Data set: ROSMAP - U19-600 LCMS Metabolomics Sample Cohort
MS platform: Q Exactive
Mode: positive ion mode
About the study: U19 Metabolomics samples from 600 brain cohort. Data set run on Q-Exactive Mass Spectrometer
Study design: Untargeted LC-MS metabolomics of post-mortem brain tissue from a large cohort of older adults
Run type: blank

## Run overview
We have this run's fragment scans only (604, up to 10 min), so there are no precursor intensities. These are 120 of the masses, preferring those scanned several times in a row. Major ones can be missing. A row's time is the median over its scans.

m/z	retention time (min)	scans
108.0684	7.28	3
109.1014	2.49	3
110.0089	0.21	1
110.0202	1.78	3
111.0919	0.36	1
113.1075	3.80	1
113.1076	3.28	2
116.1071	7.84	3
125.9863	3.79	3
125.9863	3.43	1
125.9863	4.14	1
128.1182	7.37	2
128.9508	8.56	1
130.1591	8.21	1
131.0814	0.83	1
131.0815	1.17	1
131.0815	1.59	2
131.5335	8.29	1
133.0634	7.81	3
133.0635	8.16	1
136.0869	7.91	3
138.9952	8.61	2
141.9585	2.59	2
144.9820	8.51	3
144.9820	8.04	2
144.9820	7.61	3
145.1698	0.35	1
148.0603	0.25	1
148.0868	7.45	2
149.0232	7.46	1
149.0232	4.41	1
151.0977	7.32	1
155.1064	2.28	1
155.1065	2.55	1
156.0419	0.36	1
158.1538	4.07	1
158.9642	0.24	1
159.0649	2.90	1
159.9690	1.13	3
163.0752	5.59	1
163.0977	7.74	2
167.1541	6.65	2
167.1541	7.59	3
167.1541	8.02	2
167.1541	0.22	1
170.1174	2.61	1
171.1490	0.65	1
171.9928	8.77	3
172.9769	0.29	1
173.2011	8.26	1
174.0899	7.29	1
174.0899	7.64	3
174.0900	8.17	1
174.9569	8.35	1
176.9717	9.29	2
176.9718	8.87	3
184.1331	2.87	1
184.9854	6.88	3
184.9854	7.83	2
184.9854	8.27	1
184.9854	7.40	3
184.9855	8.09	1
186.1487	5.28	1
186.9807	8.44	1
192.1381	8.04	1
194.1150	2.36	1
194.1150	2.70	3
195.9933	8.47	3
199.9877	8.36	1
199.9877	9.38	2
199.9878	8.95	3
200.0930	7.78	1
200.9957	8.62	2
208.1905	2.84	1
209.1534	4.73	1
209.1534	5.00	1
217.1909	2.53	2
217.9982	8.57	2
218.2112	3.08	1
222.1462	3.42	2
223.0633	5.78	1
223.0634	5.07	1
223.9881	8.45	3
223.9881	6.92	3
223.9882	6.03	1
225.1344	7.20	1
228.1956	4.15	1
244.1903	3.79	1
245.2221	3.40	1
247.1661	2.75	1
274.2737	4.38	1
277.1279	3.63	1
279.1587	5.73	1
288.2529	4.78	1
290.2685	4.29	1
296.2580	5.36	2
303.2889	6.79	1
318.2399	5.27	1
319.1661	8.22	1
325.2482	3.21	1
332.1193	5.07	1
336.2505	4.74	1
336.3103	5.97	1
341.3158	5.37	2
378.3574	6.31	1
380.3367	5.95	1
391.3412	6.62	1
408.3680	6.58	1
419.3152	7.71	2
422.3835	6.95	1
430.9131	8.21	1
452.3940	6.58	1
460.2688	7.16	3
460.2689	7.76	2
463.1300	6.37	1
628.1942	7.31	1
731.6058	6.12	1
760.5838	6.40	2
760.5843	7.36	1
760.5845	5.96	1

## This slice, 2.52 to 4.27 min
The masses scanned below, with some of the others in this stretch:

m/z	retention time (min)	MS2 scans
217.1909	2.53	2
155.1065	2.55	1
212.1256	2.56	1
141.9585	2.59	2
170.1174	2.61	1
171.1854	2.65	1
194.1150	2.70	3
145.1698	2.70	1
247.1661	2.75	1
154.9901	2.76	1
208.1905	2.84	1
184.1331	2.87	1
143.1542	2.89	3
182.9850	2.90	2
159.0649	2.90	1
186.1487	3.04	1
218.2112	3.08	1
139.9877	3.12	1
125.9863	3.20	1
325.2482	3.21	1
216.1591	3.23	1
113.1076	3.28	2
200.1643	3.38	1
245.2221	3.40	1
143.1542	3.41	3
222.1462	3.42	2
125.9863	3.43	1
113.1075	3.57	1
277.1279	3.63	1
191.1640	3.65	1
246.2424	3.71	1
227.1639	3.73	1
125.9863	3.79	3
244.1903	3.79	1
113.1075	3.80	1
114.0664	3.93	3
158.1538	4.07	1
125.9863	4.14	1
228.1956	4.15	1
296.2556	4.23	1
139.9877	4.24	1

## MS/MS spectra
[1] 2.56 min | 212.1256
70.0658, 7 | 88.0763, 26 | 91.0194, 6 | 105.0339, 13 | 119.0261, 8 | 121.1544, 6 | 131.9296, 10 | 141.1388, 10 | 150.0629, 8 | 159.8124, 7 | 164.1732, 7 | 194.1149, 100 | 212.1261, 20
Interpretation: Losses from the precursor: H2O to 194.1149. Small ions: 88.0763 C4H10NO+, 70.0658 C4H8N+. Candidate ion formulas, none certain: C9H19NNaO3+, score 0.18.

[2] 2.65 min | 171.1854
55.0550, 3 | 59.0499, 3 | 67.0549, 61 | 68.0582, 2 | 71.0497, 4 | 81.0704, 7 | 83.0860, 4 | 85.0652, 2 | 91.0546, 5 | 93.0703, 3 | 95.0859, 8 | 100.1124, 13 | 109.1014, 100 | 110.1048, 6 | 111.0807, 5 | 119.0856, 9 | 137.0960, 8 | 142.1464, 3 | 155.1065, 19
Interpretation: Tentative composition C10H23N2+. Much of the strong signal is not assigned to this ion.

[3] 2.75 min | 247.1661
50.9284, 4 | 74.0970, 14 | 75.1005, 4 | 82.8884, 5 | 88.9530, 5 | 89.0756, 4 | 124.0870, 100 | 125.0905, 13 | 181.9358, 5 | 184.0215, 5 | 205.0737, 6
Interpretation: Tentative composition C12H19N6+.
Fragment ions: 124.0870 = C6H10N3+; 74.0970 = C4H12N+

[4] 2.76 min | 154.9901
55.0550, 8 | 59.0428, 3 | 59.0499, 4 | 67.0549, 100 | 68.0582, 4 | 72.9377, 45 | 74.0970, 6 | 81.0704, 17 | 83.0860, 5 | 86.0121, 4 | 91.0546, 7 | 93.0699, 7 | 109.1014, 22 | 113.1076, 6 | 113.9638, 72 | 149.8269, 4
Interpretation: Probably not a sample metabolite as such: iron adduct ion, FeC4H7N2O+.

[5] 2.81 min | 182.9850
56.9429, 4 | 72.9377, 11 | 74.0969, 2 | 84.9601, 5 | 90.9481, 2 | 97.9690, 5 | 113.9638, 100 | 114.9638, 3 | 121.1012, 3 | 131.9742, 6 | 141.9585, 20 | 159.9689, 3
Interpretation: Likely inorganic or metal-containing ion.

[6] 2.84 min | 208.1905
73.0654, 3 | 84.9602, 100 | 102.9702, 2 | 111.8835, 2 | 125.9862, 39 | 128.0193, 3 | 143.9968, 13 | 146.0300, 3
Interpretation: Tentative composition C10H26NO3+. Another ion of the same compound would help confirm this. Much of the strong signal is not assigned to this ion.

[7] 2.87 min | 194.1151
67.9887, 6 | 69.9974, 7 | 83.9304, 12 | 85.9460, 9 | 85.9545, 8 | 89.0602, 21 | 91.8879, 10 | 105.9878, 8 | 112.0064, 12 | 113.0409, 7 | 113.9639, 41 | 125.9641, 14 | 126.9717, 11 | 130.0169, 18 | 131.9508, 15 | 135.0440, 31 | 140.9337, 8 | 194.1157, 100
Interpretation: Likely inorganic or metal-containing ion. This scan alone may not settle the call.

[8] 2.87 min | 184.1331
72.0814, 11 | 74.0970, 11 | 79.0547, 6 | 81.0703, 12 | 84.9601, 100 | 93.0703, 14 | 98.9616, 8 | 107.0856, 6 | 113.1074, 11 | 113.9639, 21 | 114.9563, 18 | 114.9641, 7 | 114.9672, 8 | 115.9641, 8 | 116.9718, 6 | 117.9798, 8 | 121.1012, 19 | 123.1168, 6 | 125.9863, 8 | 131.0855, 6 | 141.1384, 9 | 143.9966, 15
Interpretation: Ion C10H18NO2+, likely [M+NH4]+ of C10H14O2; structure open. Much of the strong signal is not assigned to this ion.

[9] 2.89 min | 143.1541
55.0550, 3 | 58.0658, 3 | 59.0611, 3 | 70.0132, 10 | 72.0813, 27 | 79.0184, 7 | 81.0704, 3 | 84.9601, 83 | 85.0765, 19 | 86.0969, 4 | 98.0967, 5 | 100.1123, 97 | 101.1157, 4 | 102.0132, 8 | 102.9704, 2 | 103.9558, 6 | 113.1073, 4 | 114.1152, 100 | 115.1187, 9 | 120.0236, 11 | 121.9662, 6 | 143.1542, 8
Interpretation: Ion C8H19N2+, likely [M+H]+ of C8H18N2; structure open.
Fragment ions: 143.1542 = C8H19N2+ precursor; 100.1123 = C6H14N+; 98.0967 = C6H12N+; 85.0765 = C4H9N2+; 72.0813 = C4H10N+

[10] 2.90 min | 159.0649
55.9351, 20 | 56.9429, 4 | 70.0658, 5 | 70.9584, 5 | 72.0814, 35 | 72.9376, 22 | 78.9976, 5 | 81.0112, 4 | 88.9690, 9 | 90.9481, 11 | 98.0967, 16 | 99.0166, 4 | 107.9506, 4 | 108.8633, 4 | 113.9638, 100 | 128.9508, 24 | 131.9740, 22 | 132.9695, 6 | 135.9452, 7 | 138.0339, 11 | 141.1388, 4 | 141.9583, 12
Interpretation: Tentative composition C7H11O4+. May be an in-source fragment. Much of the strong signal is not assigned to this ion.

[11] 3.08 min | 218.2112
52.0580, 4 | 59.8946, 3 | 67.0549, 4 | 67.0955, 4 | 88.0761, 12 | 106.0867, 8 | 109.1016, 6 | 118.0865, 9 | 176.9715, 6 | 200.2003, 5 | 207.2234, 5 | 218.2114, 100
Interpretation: Ion formula C12H28NO2+; adduct and structure open.
Fragment ions: 218.2114 = C12H28NO2+ precursor; 118.0865 = C5H12NO2+; 109.1016 = C8H13+; 106.0867 = C4H12NO2+; 88.0761 = C4H10NO+; 67.0549 = C5H7+

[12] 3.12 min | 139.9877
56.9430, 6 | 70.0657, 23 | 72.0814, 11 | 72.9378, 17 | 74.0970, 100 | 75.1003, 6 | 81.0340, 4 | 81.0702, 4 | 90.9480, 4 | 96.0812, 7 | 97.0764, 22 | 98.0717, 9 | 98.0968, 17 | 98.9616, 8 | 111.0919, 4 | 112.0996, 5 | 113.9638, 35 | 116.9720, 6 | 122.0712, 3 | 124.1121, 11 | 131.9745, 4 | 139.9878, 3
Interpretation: Unassigned.

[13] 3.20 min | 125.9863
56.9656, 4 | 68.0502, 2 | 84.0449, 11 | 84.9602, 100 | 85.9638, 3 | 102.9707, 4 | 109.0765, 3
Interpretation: Probably not a sample metabolite as such: calcium adduct ion, CaC3H4NO2+.

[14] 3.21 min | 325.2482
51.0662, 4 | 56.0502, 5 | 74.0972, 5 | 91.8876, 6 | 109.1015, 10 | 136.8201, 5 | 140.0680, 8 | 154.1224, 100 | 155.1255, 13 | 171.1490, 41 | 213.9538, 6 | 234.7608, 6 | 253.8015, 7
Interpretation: Ion C18H33N2O3+, likely [M+H]+ of C18H32N2O3; structure open.
Fragment ions: 171.1490 = C9H19N2O+; 154.1224 = C9H16NO+; 109.1015 = C8H13+; 74.0972 = C4H12N+; 56.0502 = C3H6N+

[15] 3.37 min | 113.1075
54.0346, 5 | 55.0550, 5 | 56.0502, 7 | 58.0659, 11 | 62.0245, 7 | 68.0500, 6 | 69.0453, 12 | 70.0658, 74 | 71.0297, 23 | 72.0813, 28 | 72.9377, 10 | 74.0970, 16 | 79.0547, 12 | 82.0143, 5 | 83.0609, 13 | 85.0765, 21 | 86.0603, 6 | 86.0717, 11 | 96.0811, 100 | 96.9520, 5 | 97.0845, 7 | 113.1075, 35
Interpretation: Ion C6H13N2+, likely [M+H]+ of C6H12N2; structure open.
Fragment ions: 113.1075 = C6H13N2+ precursor; 96.0811 = C6H10N+; 85.0765 = C4H9N2+; 83.0609 = C4H7N2+; 74.0970 = C4H12N+; 72.0813 = C4H10N+; 70.0658 = C4H8N+; 69.0453 = C3H5N2+; 68.0500 = C4H6N+; 58.0659 = C3H8N+; 56.0502 = C3H6N+; 55.0550 = C4H7+; 54.0346 = C3H4N+

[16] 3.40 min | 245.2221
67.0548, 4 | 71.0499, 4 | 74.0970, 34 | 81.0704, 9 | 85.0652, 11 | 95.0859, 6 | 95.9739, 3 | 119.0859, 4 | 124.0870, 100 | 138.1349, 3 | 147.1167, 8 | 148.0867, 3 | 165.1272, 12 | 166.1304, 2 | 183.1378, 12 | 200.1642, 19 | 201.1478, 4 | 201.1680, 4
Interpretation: Losses from the precursor: C2H7N to 200.1642. Small ions: 85.0652 C5H9O+, 74.0970 C4H12N+.

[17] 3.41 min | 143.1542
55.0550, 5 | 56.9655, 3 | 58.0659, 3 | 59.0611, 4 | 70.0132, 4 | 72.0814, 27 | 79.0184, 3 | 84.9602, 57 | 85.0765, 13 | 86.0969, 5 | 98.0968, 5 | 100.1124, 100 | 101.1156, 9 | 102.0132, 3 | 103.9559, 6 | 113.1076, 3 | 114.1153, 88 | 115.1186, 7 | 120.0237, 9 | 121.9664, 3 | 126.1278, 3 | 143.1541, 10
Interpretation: Ion C8H19N2+, likely [M+H]+ of C8H18N2; structure open.
Fragment ions: 143.1541 = C8H19N2+ precursor; 100.1124 = C6H14N+; 98.0968 = C6H12N+; 86.0969 = C5H12N+; 85.0765 = C4H9N2+; 72.0814 = C4H10N+; 55.0550 = C4H7+

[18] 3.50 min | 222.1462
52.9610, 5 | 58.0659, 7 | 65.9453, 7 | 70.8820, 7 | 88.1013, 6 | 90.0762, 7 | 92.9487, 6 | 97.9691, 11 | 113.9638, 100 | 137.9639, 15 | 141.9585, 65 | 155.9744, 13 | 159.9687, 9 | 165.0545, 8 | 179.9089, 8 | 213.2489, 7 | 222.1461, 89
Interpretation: Likely inorganic or metal-containing ion. This scan alone may not settle the call.

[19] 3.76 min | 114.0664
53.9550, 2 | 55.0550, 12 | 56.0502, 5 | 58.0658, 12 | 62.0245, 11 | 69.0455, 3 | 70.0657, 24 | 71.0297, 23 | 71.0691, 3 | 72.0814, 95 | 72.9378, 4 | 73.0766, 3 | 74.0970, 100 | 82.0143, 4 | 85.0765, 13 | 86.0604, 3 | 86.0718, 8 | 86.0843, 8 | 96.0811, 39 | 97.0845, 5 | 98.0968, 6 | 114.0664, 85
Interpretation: Tentative composition C4H8N3O+. The call may need more than this one scan. Much of the strong signal is not assigned to this ion.

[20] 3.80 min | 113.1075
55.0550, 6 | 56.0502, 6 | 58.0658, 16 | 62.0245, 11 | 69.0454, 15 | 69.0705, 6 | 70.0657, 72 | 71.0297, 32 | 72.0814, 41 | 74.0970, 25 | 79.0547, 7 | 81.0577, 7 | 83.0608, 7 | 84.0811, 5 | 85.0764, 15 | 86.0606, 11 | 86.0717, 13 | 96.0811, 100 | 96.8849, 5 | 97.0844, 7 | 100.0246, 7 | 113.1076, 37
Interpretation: Ion formula C6H13N2+; adduct and structure open.
Fragment ions: 113.1076 = C6H13N2+ precursor; 96.0811 = C6H10N+; 85.0764 = C4H9N2+; 84.0811 = C5H10N+; 83.0608 = C4H7N2+; 74.0970 = C4H12N+; 72.0814 = C4H10N+; 70.0657 = C4H8N+; 69.0705 = C5H9+; 69.0454 = C3H5N2+; 58.0658 = C3H8N+; 56.0502 = C3H6N+; 55.0550 = C4H7+

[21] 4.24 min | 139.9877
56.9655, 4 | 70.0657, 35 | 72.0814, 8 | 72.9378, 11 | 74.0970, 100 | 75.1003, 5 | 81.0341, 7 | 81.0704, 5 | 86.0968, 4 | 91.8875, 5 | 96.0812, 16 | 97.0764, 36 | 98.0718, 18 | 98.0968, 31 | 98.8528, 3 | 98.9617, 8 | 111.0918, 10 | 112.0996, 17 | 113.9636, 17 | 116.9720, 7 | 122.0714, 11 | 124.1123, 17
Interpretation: Unknown.

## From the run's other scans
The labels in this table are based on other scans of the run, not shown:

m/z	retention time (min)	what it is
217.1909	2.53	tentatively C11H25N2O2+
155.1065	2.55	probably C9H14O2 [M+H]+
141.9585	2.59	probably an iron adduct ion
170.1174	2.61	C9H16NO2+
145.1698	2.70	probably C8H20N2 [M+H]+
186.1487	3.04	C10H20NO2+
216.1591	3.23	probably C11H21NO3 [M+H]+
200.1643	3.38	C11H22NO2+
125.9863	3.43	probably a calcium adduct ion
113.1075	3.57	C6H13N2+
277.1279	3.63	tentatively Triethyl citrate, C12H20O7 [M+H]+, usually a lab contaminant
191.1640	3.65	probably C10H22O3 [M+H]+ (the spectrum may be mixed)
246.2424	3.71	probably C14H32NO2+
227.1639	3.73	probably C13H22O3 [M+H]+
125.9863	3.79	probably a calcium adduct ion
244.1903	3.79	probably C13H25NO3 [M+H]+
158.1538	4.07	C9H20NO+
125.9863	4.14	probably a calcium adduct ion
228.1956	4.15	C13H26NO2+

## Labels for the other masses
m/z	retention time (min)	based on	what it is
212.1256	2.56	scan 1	unassigned
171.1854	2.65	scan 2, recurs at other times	tentatively C10H23N2+ (the spectrum may be mixed) (perhaps background, or a peak's tail)
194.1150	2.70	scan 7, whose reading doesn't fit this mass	unassigned
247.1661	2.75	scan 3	tentatively C12H19N6+
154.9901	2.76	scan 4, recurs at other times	probably an iron adduct ion (perhaps background, or a peak's tail)
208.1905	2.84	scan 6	tentatively C10H26NO3+ (the spectrum may be mixed)
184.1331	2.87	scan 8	probably C10H14O2 [M+NH4]+ (the spectrum may be mixed)
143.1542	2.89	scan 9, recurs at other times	probably C8H18N2 [M+H]+ (perhaps background, or a peak's tail)
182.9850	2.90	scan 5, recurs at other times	probably an inorganic or metal-containing ion (perhaps background, or a peak's tail)
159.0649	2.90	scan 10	tentatively C7H11O4+ (the spectrum may be mixed)
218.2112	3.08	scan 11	C12H28NO2+
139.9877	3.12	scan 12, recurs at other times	unassigned (perhaps background, or a peak's tail)
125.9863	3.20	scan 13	probably a calcium adduct ion
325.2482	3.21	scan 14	probably C18H32N2O3 [M+H]+
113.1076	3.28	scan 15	probably C6H12N2 [M+H]+
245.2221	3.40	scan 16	unassigned
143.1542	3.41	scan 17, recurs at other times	probably C8H18N2 [M+H]+ (perhaps background, or a peak's tail)
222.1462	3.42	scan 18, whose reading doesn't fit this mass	unassigned
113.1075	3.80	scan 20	C6H13N2+
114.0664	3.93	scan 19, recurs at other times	tentatively C4H8N3O+ (the spectrum may be mixed) (perhaps background, or a peak's tail)
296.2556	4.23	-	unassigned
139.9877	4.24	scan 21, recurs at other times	unassigned (perhaps background, or a peak's tail)